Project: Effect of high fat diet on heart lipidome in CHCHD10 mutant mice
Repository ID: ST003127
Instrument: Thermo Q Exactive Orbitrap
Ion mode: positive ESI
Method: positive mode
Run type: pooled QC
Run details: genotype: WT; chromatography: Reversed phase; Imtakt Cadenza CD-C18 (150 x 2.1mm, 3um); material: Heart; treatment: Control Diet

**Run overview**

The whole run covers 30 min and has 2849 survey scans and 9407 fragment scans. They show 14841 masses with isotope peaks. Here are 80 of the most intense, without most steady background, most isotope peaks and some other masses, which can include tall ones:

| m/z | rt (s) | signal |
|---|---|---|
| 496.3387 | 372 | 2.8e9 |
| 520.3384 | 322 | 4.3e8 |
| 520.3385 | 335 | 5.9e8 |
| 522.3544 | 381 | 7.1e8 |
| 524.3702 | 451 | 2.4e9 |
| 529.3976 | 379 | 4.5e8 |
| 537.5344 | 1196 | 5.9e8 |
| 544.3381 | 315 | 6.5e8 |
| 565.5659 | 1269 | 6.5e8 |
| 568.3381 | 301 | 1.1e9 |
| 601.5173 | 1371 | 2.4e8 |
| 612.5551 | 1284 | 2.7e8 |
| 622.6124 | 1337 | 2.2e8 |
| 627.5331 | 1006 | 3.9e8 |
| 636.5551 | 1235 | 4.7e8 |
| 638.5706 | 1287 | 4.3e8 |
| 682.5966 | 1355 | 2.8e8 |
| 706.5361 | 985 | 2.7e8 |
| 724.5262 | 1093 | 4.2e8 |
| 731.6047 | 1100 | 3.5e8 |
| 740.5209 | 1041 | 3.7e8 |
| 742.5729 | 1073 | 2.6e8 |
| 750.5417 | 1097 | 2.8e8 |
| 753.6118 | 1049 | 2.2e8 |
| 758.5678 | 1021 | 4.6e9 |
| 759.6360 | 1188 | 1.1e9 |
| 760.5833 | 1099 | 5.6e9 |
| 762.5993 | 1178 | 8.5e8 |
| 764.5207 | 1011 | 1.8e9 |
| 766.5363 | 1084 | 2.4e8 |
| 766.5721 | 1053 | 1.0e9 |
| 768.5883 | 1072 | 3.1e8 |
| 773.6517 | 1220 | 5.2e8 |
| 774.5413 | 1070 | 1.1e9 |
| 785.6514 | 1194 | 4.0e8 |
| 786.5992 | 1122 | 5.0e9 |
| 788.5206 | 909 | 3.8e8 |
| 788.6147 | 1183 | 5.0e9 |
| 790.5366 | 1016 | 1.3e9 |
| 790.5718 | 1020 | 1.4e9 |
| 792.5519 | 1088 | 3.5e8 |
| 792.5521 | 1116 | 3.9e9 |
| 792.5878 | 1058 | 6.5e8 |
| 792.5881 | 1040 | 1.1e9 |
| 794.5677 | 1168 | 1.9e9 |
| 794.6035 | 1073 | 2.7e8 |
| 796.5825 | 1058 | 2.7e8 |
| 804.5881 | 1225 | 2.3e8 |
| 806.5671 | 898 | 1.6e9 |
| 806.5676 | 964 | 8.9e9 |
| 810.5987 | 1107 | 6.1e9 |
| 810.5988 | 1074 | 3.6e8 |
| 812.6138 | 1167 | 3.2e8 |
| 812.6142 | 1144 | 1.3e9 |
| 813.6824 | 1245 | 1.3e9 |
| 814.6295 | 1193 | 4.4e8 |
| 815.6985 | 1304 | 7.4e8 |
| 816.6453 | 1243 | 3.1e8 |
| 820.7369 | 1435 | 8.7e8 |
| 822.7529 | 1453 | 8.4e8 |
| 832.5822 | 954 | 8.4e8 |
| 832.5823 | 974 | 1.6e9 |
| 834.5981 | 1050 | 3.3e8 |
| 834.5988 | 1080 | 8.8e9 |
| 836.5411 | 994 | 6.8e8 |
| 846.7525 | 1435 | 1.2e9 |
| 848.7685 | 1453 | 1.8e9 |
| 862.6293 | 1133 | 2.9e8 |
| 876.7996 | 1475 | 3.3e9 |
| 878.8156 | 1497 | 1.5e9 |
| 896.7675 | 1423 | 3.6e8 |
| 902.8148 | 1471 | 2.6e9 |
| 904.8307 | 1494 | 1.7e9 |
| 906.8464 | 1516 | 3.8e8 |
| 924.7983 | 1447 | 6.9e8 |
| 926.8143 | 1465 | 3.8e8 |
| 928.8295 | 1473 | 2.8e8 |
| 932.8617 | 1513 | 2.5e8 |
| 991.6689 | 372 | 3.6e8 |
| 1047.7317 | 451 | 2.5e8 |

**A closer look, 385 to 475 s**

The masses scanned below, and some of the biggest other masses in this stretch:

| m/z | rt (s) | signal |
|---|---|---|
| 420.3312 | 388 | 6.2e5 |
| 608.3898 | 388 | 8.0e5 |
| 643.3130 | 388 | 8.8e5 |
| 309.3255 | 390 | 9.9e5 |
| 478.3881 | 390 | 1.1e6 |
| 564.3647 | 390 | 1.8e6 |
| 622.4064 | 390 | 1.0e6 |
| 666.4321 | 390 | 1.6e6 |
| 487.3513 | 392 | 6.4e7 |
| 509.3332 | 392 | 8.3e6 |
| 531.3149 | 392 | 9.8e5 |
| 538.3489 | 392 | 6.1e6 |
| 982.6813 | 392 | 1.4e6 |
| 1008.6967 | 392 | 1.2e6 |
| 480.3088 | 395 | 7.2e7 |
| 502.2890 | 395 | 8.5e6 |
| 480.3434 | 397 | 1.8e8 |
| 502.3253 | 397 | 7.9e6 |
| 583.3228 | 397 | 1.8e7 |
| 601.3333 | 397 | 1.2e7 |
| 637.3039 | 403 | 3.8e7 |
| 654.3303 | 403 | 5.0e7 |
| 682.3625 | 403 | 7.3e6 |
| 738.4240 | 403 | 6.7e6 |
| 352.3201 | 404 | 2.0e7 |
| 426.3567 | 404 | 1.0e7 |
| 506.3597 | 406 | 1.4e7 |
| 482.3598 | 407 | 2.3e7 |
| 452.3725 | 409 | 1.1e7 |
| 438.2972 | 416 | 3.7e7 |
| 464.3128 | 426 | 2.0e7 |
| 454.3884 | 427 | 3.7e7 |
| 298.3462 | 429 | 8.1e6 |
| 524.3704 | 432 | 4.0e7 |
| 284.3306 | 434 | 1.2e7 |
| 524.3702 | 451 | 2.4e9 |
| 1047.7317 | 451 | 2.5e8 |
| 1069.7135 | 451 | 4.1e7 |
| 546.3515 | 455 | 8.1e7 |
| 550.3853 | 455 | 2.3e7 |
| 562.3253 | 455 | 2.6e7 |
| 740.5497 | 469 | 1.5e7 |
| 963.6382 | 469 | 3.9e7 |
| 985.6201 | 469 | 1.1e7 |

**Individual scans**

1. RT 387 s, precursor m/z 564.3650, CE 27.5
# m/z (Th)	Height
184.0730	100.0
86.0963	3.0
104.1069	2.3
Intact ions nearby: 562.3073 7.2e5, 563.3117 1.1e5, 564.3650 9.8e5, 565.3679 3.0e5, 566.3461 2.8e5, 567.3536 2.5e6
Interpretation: Likely the lipid PC 20:1 (C28H54NO8P, [M+H]+).

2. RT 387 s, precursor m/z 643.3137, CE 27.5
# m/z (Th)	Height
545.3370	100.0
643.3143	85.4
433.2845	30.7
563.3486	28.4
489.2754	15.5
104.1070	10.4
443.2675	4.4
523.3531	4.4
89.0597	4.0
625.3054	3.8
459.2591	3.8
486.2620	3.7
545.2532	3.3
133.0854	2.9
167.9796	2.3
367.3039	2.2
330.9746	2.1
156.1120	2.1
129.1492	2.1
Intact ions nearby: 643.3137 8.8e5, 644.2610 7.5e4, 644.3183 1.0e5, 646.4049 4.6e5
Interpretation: C29H53N2NaO8PS+; most likely C29H53N2O8PS as [M+Na]+. No structure assigned. Likely class: Carboxylic acids and derivatives. Another ion of the same compound would help confirm this.
Peaks:
104.1070: C5H14NO+
545.3370: C29H50N2NaO4S+
563.3486: C29H52N2NaO5S+
643.3143: C29H53N2NaO8PS+ (precursor)

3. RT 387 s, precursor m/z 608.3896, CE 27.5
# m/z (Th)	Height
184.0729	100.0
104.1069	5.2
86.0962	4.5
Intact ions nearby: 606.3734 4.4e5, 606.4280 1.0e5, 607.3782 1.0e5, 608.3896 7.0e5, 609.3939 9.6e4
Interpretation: Composition C30H59NO9P+; not identified further. Likely class: Glycerophospholipids.
Peaks:
86.0962: C5H12N+
104.1069: C5H14NO+

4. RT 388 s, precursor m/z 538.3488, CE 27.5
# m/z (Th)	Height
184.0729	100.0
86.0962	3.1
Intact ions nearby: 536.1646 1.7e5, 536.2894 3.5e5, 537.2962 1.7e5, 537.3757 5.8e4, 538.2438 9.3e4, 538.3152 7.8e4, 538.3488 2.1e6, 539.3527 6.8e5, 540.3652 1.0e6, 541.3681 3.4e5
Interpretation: C26H53NO8P+; most likely C26H52NO8P as [M+H]+. No structure assigned. Likely class: Glycerophospholipids.

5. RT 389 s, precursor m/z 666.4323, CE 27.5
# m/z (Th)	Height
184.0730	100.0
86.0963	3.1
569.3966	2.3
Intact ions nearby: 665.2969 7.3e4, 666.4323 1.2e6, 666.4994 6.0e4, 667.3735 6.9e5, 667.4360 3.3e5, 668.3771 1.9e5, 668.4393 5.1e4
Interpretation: Tentatively the lipid PC 25:1;O2 (C33H64NO10P, [M+H]+).

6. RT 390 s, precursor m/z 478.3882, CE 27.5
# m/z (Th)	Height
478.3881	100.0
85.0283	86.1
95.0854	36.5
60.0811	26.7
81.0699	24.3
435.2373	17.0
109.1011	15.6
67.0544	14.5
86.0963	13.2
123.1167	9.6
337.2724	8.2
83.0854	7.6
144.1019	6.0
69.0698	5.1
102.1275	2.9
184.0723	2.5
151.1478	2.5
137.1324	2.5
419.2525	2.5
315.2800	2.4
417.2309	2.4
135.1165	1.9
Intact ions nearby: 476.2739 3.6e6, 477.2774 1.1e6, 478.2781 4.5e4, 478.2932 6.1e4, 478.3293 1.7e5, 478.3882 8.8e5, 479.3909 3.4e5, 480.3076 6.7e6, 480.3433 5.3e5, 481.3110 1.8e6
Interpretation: Lipid: CAR 22:3 (C29H51NO4, [M+H]+).
Peaks:
60.0811: C3H10N+
67.0544: C5H7+
69.0698: C5H9+
81.0699: C6H9+
83.0854: C6H11+
85.0283: C4H5O2+
86.0963: C5H12N+
95.0854: C7H11+
109.1011: C8H13+
123.1167: C9H15+
144.1019: C7H14NO2+
337.2724: C21H37O3+
478.3881: C29H52NO4+ (precursor)

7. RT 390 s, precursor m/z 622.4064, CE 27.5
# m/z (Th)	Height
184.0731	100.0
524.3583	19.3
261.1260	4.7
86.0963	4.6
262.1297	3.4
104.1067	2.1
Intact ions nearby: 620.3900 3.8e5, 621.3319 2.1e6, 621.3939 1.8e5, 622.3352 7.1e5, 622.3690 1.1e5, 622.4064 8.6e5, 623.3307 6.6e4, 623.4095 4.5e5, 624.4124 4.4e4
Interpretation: C31H61NO9P+; most likely C31H61NO9P as [M]+. No structure assigned. Likely class: Glycerophospholipids.
Peaks:
86.0963: C5H12N+
261.1260: C19H17O+

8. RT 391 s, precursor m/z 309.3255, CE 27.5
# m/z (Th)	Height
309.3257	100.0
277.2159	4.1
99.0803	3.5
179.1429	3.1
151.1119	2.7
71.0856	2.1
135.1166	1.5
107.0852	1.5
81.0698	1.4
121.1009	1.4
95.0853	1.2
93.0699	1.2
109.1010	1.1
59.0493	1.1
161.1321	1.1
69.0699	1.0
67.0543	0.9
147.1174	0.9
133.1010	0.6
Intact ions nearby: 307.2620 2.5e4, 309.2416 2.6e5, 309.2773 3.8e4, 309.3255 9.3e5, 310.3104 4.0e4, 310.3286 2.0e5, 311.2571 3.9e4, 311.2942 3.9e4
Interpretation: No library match. Formula: undetermined. Fragments with one fitting formula: 109.1010 C8H13+, 107.0852 C8H11+, 99.0803 C6H11O+, 95.0853 C7H11+, 93.0699 C7H9+, 81.0698 C6H9+, 71.0856 C5H11+, 69.0699 C5H9+, 67.0543 C5H7+, 59.0493 C3H7O+.

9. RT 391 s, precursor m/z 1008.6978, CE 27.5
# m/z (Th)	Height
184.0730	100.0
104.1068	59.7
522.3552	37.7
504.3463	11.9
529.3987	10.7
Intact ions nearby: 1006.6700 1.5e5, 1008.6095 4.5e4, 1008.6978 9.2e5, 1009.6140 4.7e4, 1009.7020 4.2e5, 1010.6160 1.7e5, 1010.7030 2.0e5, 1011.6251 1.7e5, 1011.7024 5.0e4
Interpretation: Likely the lipid LPC 16:0 (C24H50NO7P, [2M+NH4]+). Another ion of the same compound would help confirm this.
Peaks:
104.1068: C5H14NO+

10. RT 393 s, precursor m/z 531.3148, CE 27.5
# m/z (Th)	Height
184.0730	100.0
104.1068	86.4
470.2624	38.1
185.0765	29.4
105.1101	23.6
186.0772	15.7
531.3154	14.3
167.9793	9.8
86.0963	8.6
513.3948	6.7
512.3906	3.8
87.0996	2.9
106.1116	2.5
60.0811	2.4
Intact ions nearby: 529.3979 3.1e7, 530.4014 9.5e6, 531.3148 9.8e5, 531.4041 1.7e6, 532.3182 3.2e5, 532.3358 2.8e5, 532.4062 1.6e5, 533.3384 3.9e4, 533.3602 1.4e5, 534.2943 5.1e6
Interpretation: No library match. Formula: undetermined. Fragments with one fitting formula: 104.1068 C5H14NO+, 86.0963 C5H12N+. Commonly read as 104.1068 (choline), though other structures fit. The spectrum may be mixed.

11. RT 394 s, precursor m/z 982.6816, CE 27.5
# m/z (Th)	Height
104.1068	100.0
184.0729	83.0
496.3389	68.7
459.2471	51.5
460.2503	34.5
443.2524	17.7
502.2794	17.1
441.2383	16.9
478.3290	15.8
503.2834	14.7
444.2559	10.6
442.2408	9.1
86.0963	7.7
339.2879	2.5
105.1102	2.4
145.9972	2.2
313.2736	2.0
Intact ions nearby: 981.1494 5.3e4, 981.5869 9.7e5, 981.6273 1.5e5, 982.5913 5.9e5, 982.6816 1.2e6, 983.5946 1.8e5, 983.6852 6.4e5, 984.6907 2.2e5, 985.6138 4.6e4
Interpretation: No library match. Formula: undetermined. Fragments with one fitting formula: 104.1068 C5H14NO+, 86.0963 C5H12N+. Commonly read as 104.1068 (choline), though other structures fit.

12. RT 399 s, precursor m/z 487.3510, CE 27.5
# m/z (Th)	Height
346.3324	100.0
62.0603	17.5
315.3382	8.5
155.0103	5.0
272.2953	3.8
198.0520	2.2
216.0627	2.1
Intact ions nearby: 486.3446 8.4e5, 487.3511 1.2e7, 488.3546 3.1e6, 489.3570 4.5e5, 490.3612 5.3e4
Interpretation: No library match. Tentative formulas, best first: C29H47N2O4+, score 0.31. Neutral losses: C2H8NO4P to 346.3324. Fragments with one fitting formula: 62.0603 C2H8NO+.

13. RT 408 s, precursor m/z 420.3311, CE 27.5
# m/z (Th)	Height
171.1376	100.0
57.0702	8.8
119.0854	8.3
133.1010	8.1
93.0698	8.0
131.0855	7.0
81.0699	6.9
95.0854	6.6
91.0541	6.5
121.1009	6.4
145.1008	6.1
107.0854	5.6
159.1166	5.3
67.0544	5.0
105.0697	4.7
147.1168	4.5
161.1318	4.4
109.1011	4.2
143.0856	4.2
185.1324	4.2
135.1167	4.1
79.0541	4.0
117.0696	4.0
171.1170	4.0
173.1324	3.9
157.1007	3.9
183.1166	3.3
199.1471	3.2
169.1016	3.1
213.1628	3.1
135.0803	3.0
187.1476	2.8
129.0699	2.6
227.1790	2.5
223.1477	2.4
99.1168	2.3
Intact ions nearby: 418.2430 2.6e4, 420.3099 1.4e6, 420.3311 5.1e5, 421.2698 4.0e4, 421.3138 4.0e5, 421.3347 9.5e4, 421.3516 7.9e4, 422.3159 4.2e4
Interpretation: [M+NH4]+ of C22H42O6; probably Triethylene glycol bis(2-ethylhexanoate), CCCCC(CC)C(=O)OCCOCCOCCOC(=O)C(CC)CCCC or a near isomer. The spectrum may be mixed.
Peaks:
57.0702: C4H9+
67.0544: C5H7+
79.0541: C6H7+
81.0699: C6H9+
91.0541: C7H7+
93.0698: C7H9+
95.0854: C7H11+
105.0697: C8H9+
107.0854: C8H11+
109.1011: C8H13+
119.0854: C9H11+
121.1009: C9H13+
131.0855: C10H11+
133.1010: C10H13+
135.1167: C10H15+
143.0856: C11H11+
145.1008: C11H13+
147.1168: C11H15+
159.1166: C12H15+
161.1318: C12H17+
171.1376: C10H19O2+
185.1324: C14H17+
Structure candidates for C22H42O6 [M+NH4]+, most likely first:
Triethylene glycol bis(2-ethylhexanoate), CCCCC(CC)C(=O)OCCOCCOCCOC(=O)C(CC)CCCC (45%)
2-[2-(2-octanoyloxyethoxy)ethoxy]ethyl octanoate, CCCCCCCC(=O)OCCOCCOCCOC(=O)CCCCCCC (14%)
something else (41%)

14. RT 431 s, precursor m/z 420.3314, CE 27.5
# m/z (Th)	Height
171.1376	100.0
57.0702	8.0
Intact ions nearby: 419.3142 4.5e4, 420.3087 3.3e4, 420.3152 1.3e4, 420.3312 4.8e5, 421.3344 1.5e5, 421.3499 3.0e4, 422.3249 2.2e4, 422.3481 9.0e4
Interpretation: C22H46NO6+; most likely C22H42O6 as [M+NH4]+. No structure assigned.
Peaks:
57.0702: C4H9+
171.1376: C10H19O2+

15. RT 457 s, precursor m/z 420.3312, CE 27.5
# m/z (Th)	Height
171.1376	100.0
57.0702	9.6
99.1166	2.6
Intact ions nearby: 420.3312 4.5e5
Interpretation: C22H46NO6+; most likely C22H42O6 as [M+NH4]+. No structure assigned.
Peaks:
57.0702: C4H9+
171.1376: C10H19O2+

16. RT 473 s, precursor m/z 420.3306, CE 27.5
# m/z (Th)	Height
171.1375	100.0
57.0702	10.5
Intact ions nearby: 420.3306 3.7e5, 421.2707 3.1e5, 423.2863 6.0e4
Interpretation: C22H46NO6+; most likely C22H42O6 as [M+NH4]+. No structure assigned.
Peaks:
57.0702: C4H9+
171.1375: C10H19O2+

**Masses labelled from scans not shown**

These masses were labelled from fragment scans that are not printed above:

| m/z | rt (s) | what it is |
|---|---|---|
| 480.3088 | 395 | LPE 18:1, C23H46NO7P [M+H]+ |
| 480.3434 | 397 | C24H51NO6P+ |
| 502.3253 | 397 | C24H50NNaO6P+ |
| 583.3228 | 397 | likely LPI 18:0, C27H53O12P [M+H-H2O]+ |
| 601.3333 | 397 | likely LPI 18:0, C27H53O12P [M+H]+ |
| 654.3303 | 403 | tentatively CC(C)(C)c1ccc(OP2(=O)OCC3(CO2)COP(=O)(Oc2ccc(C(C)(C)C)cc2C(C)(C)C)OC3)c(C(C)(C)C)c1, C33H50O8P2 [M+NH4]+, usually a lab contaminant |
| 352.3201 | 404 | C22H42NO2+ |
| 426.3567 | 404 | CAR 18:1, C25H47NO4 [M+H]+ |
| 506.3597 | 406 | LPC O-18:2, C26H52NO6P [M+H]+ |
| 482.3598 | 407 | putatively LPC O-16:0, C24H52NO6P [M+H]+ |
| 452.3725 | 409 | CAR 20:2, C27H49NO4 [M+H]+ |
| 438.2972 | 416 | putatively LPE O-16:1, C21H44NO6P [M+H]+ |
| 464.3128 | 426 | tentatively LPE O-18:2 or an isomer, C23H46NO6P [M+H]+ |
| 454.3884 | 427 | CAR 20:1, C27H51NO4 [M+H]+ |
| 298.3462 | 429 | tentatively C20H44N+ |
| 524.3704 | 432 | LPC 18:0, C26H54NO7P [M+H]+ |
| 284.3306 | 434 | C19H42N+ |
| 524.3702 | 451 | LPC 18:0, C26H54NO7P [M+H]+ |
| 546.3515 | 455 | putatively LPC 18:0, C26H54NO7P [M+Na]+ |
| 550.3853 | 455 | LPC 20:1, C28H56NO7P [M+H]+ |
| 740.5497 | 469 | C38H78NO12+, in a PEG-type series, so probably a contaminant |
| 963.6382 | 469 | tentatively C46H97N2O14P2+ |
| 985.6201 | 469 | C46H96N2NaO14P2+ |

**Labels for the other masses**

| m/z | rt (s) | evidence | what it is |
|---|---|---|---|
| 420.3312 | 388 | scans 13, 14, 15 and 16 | likely Triethylene glycol bis(2-ethylhexanoate) or an isomer, C22H42O6 [M+NH4]+ (the spectrum may be mixed), usually a lab contaminant |
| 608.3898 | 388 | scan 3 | C30H59NO9P+ |
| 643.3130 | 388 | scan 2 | probably C29H53N2O8PS [M+Na]+ |
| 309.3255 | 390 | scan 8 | unknown |
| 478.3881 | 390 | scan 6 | CAR 22:3, C29H51NO4 [M+H]+ |
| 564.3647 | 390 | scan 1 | likely PC 20:1, C28H54NO8P [M+H]+ |
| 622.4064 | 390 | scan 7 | probably C31H61NO9P [M]+ |
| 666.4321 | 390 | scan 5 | tentatively PC 25:1;O2, C33H64NO10P [M+H]+ |
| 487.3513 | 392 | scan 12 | unknown |
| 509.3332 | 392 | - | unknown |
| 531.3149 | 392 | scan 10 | unknown |
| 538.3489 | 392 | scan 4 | probably C26H52NO8P [M+H]+ |
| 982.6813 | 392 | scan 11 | unknown |
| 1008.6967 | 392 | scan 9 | likely LPC 16:0, C24H50NO7P [2M+NH4]+ |
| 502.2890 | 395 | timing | probably [M+Na]+ of the molecule that gives 480.3088 (LPE 18:1) |
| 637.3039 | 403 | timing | probably [M+H]+ of the molecule that gives 654.3303 (C33H50O8P2), usually a lab contaminant |
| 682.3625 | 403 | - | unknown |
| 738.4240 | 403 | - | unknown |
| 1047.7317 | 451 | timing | probably [2M+H]+ of the molecule that gives 524.3702 (LPC 18:0) |
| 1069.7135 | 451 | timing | probably [2M+Na]+ of the molecule that gives 524.3702 (LPC 18:0) |
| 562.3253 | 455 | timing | probably [M+K]+ of the molecule that gives 546.3515 (putatively LPC 18:0) |

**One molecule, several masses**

- At 395 s, 2 masses probably come from one molecule, LPE 18:1 (C23H46NO7P): 480.3088 [M+H]+ and 502.2890 [M+Na]+.
- At 403 s, 2 masses probably come from one molecule, tentatively CC(C)(C)c1ccc(OP2(=O)OCC3(CO2)COP(=O)(Oc2ccc(C(C)(C)C)cc2C(C)(C)C)OC3)c(C(C)(C)C)c1 (C33H50O8P2), usually a lab contaminant: 654.3303 [M+NH4]+ and 637.3039 [M+H]+.
- At 451 s, 3 masses probably come from one molecule, LPC 18:0 (C26H54NO7P): 524.3702 [M+H]+, 1047.7317 [2M+H]+ and 1069.7135 [2M+Na]+.
- At 455 s, 2 masses probably come from one molecule, putatively LPC 18:0 (C26H54NO7P): 546.3515 [M+Na]+ and 562.3253 [M+K]+.